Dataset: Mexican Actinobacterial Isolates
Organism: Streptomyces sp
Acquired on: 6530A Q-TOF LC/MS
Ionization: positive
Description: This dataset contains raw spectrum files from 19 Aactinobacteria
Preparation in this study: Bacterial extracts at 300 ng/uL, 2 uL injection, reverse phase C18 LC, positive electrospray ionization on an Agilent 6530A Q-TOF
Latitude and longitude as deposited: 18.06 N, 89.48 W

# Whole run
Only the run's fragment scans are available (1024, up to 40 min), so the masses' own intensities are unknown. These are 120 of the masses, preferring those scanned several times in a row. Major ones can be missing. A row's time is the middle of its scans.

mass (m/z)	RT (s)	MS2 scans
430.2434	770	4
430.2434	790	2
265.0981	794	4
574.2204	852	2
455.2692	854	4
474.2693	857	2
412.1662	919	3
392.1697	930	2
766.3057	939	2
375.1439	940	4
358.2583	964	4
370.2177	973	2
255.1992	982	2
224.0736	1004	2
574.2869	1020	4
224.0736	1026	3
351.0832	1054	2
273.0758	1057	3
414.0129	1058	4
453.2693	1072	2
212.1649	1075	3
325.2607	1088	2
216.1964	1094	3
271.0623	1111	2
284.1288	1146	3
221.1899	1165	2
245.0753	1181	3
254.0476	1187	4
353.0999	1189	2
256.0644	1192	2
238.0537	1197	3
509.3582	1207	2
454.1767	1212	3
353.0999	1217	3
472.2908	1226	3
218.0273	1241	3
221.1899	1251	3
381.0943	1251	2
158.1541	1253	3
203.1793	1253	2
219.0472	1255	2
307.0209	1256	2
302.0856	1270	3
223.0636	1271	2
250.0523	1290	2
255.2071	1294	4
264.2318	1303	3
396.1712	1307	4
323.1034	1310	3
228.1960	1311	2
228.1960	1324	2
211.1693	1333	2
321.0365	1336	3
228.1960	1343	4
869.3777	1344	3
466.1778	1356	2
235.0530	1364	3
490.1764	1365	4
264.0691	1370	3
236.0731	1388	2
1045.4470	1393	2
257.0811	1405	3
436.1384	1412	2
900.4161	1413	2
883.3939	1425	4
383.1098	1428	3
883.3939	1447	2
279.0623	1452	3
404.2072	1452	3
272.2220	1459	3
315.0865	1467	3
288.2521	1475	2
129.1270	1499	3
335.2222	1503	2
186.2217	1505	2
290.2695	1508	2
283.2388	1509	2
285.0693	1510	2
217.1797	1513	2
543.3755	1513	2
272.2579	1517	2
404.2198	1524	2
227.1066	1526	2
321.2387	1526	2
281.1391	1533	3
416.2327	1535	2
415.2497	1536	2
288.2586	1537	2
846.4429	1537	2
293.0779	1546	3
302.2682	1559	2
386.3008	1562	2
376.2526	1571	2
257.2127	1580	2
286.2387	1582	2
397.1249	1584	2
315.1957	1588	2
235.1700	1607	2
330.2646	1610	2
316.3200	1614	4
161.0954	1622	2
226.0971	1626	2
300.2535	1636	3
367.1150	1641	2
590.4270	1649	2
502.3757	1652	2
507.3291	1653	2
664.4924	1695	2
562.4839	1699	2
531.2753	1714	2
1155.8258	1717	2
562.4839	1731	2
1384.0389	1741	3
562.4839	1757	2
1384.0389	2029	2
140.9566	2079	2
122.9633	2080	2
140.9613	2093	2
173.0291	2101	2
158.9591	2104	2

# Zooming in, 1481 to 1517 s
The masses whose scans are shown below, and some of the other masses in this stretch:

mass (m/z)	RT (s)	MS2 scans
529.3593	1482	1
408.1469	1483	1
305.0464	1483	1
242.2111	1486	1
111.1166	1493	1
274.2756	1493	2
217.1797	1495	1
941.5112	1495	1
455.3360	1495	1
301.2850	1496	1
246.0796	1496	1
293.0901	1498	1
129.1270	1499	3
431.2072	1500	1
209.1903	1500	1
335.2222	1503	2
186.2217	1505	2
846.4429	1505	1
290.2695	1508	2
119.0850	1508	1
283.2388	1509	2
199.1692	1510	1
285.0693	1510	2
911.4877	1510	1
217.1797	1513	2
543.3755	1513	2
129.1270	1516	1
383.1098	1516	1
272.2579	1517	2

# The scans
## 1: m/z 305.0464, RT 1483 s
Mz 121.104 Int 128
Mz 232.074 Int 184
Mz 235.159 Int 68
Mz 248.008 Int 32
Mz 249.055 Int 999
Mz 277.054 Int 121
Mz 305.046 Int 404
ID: Candidate ion formulas, none certain: C15H13O5S+, score 0.14.

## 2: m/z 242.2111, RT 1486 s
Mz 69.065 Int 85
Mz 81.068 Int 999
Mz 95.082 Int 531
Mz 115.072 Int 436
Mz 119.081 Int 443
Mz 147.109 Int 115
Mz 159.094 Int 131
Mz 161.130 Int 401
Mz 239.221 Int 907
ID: The ion is C14H28NO2+. Some main peaks are unassigned, so the spectrum may be mixed.

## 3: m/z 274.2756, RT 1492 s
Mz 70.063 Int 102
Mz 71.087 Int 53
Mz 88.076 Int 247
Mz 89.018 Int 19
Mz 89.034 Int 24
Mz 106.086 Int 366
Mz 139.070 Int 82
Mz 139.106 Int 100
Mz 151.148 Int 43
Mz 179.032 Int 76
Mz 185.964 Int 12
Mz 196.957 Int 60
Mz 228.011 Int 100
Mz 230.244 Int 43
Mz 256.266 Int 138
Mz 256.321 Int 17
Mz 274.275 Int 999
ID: Likely formula C16H35NO2 ([M+H]+, ion C16H36NO2+).
Peak formulas, by exact mass:
- m/z 274.275 precursor
- m/z 256.266 C16H34NO+
- m/z 106.086 C4H12NO2+
- m/z 88.076 C4H10NO+
- m/z 71.087 C5H11+
Ranked candidates:
- Lauryldiethanolamine, CCCCCCCCCCCCN(CCO)CCO as [M+H]+ 0.43
- Palmitic acid, CCCCCCCCCCCCCCCC(=O)O as [M+NH4]+ 0.33
- Methyl pentadecanoate, CCCCCCCCCCCCCCC(=O)OC as [M+NH4]+ 0.03
- none of these 0.21

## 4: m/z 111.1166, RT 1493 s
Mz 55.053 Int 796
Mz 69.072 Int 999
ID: The ion is C8H15+.
Peak formulas, by exact mass:
- m/z 69.072 C5H9+
- m/z 55.053 C4H7+

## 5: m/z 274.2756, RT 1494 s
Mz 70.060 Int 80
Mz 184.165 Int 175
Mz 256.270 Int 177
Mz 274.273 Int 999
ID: Best ion formula, uncertain: C16H36NO2+.

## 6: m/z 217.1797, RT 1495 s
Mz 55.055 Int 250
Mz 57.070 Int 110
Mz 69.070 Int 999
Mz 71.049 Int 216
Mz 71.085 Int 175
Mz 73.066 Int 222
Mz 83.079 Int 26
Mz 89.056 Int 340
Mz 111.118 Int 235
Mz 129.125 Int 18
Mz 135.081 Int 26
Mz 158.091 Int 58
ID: Likely formula C12H24O3 ([M+H]+, ion C12H25O3+).
Peak formulas, by exact mass:
- m/z 111.118 C8H15+
- m/z 73.066 C4H9O+
- m/z 71.085 C5H11+
- m/z 71.049 C4H7O+
- m/z 69.070 C5H9+
- m/z 57.070 C4H9+
- m/z 55.055 C4H7+
Ranked candidates for C12H24O3 [M+H]+:
- CC(C)C(=O)OCC(C)(C)C(O)C(C)C 0.28
- (1-hydroxy-2,2,4-trimethylpentan-3-yl) 2-methylpropanoate, CC(C)C(=O)OC(C(C)C)C(C)(C)CO 0.07
- 3-hydroxy-2,4,4-trimethylpentyl 2-methylpropanoate, CC(C)C(=O)OCC(C)C(O)C(C)(C)C 0.03
- CC(C)C(=O)OC(C(C)CO)C(C)(C)C 0.03
- none of these 0.59

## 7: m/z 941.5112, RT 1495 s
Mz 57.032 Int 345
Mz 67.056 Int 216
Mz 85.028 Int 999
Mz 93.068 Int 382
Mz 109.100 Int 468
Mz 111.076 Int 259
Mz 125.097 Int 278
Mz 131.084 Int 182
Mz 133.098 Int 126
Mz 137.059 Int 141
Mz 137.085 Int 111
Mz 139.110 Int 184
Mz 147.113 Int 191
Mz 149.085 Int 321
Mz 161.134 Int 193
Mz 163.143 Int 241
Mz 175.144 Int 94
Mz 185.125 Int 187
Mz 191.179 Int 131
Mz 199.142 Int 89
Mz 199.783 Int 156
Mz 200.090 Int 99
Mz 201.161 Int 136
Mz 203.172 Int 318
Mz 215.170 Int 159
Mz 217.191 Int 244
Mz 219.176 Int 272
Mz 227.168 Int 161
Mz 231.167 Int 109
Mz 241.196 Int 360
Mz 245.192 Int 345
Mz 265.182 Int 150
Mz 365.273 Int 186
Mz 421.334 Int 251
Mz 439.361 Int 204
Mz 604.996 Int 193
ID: Best ion formula, uncertain: C48H77O18+.
Peak formulas, by exact mass:
- m/z 439.361 C30H47O2+
- m/z 421.334 C26H45O4+
- m/z 265.182 C16H25O3+
- m/z 245.192 C17H25O+
- m/z 241.196 C18H25+
- m/z 219.176 C15H23O+
- m/z 201.161 C15H21+
- m/z 191.179 C14H23+
- m/z 161.134 C12H17+
- m/z 139.110 C9H15O+
- m/z 137.059 C8H9O2+
- m/z 131.084 C10H11+
- m/z 125.097 C8H13O+
- m/z 109.100 C8H13+
- m/z 93.068 C7H9+
- m/z 85.028 C4H5O2+
- m/z 57.032 C3H5O+

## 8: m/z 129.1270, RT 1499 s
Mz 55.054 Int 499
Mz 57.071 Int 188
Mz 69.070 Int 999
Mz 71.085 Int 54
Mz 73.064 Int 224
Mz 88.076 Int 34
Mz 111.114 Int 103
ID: The ion is C8H17O+.
Peak formulas, by exact mass:
- m/z 73.064 C4H9O+
- m/z 71.085 C5H11+
- m/z 69.070 C5H9+
- m/z 57.071 C4H9+
- m/z 55.054 C4H7+

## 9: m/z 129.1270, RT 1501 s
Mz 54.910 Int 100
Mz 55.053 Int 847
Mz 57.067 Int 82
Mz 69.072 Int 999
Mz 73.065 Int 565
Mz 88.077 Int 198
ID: The ion is C8H17O+.
Peak formulas, by exact mass:
- m/z 73.065 C4H9O+
- m/z 69.072 C5H9+
- m/z 55.053 C4H7+

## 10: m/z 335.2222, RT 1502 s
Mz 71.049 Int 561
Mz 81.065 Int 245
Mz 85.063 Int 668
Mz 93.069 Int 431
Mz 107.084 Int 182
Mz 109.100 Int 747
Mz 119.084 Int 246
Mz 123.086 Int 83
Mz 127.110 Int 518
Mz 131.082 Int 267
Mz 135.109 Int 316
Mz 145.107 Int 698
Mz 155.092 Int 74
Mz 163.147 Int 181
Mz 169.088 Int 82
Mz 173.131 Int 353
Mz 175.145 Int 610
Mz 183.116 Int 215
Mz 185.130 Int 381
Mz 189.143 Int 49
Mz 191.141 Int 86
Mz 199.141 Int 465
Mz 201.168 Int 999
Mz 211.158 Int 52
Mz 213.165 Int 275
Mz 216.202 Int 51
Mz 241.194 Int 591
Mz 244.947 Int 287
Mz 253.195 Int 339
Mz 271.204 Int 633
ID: Likely formula C20H30O4 ([M+H]+, ion C20H31O4+).
Peak formulas, by exact mass:
- m/z 271.204 C19H27O+
- m/z 253.195 C19H25+
- m/z 241.194 C18H25+
- m/z 213.165 C16H21+
- m/z 191.141 C13H19O+
- m/z 185.130 C14H17+
- m/z 183.116 C14H15+
- m/z 173.131 C13H17+
- m/z 169.088 C9H13O3+
- m/z 163.147 C12H19+
- m/z 127.110 C8H15O+
- m/z 119.084 C9H11+
- m/z 109.100 C8H13+
- m/z 107.084 C8H11+
- m/z 93.069 C7H9+
- m/z 85.063 C5H9O+
- m/z 71.049 C4H7O+

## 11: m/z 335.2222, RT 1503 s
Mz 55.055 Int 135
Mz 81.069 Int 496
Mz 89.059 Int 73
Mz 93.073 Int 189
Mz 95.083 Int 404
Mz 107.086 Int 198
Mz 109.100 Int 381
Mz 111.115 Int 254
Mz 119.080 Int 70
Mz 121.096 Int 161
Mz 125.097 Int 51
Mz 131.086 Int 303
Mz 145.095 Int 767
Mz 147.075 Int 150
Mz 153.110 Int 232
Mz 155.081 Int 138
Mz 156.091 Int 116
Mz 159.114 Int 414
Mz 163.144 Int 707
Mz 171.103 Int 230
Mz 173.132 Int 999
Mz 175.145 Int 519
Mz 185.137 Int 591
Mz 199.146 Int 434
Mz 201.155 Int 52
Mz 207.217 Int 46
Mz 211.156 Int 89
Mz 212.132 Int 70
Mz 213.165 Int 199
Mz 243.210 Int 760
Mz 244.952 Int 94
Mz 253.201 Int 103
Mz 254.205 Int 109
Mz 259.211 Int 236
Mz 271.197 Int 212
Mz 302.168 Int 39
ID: Likely formula C20H30O4 ([M+H]+, ion C20H31O4+). Some main peaks are unassigned, so the spectrum may be mixed.

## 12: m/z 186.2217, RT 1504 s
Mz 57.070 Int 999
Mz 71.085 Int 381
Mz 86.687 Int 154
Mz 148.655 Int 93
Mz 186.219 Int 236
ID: The ion is C12H28N+. Class: Organonitrogen compounds.
Peak formulas, by exact mass:
- m/z 71.085 C5H11+
- m/z 57.070 C4H9+

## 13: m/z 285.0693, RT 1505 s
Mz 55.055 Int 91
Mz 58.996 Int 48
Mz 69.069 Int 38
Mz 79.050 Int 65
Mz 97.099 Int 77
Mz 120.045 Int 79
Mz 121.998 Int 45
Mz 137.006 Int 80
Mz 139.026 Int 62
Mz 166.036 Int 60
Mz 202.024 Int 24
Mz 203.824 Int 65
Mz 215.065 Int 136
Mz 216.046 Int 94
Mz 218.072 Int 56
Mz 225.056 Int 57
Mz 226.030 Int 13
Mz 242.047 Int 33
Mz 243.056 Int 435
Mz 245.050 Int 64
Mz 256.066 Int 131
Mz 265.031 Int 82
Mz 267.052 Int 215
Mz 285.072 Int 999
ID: Neutral losses: C2H2O to 243.056. Fragments with one fitting formula: 69.069 C5H9+, 55.055 C4H7+.

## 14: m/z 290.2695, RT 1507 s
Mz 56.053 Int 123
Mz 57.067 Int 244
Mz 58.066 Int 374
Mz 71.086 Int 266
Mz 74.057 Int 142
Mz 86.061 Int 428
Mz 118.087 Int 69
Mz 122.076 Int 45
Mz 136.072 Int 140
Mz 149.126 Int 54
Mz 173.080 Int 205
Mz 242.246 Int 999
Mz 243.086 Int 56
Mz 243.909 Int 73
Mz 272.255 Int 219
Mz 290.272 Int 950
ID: Likely formula C16H35NO3 ([M+H]+, ion C16H36NO3+).
Peak formulas, by exact mass:
- m/z 290.272 precursor
- m/z 242.246 C15H32NO+
- m/z 118.087 C5H12NO2+
- m/z 86.061 C4H8NO+
- m/z 71.086 C5H11+
- m/z 58.066 C3H8N+

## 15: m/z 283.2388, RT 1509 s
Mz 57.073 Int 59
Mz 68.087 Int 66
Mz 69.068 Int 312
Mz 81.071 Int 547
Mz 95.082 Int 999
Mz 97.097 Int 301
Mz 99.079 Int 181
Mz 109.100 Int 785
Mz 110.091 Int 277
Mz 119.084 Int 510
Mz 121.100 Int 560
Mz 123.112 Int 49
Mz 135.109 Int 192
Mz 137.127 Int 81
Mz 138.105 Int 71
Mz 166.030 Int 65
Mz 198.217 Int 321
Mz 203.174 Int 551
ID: Fragments with one fitting formula: 81.071 C6H9+, 69.068 C5H9+.

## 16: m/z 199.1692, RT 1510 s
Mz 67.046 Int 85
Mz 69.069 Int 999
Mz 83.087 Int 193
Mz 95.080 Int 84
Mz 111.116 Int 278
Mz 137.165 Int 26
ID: The ion is C12H23O2+.
Peak formulas, by exact mass:
- m/z 111.116 C8H15+
- m/z 83.087 C6H11+
- m/z 69.069 C5H9+
Ranked candidates for C12H24O3 [M+H-H2O]+:
- CC(C)C(=O)OCC(C)(C)C(O)C(C)C 0.16
- none of these 0.84

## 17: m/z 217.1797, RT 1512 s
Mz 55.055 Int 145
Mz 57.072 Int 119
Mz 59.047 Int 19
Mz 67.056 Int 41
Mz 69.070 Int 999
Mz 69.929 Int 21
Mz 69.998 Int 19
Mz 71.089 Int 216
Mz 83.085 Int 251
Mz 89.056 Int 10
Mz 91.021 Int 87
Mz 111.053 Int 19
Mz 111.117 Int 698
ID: Likely formula C12H24O3 ([M+H]+, ion C12H25O3+).
Peak formulas, by exact mass:
- m/z 111.117 C8H15+
- m/z 83.085 C6H11+
- m/z 69.070 C5H9+
- m/z 55.055 C4H7+
Ranked candidates for C12H24O3 [M+H]+:
- CC(C)C(=O)OCC(C)(C)C(O)C(C)C 0.28
- (1-hydroxy-2,2,4-trimethylpentan-3-yl) 2-methylpropanoate, CC(C)C(=O)OC(C(C)C)C(C)(C)CO 0.07
- 3-hydroxy-2,4,4-trimethylpentyl 2-methylpropanoate, CC(C)C(=O)OCC(C)C(O)C(C)(C)C 0.03
- CC(C)C(=O)OC(C(C)CO)C(C)(C)C 0.03
- none of these 0.59

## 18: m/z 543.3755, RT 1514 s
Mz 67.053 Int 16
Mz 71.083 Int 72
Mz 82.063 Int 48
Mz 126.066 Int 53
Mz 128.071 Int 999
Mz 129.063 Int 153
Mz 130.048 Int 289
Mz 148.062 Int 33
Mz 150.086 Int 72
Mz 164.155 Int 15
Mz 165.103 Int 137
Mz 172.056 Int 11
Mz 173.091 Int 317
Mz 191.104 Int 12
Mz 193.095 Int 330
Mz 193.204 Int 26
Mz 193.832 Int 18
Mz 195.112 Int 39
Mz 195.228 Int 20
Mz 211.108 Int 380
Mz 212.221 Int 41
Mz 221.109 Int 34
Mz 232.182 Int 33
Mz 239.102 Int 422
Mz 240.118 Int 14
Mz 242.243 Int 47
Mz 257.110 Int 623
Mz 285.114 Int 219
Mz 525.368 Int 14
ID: Candidate ion formulas, none certain: C27H51N4O7+, score 0.19.

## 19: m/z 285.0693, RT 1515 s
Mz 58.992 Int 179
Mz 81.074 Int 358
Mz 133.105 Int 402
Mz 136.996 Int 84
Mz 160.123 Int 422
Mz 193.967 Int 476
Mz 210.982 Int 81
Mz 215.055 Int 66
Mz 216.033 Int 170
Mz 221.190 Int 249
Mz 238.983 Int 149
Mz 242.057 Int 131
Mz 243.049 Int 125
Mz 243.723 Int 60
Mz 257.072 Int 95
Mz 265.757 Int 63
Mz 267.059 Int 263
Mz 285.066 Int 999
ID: Neutral losses: H2O to 267.059, CO to 257.072.

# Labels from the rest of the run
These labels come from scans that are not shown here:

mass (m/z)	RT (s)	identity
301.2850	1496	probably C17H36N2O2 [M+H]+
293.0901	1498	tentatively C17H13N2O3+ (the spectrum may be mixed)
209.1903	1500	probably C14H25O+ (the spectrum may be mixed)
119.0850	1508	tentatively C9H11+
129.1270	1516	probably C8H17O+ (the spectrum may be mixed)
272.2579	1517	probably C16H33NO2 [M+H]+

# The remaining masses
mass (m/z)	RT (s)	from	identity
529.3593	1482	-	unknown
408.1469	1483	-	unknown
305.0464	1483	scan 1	unknown
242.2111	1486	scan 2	probably C14H28NO2+ (the spectrum may be mixed)
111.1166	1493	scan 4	C8H15+
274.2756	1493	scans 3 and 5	probably C16H35NO2 [M+H]+
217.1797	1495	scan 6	probably C12H24O3 [M+H]+
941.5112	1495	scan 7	tentatively C48H77O18+
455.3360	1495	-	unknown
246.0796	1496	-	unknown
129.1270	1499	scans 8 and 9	C8H17O+
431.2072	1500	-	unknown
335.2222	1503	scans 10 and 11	probably C20H30O4 [M+H]+
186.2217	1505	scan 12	C12H28N+
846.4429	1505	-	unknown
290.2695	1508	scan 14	probably C16H35NO3 [M+H]+
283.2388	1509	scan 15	unknown
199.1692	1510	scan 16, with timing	probably [M+H-H2O]+ of the molecule that gives 217.1797 (C12H24O3)
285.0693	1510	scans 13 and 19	unknown
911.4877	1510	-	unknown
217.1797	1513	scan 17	probably C12H24O3 [M+H]+
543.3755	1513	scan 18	unknown
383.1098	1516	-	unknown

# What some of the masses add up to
- At 1513 s, 2 masses probably come from one molecule, C12H24O3: 217.1797 [M+H]+ and 199.1692 [M+H-H2O]+.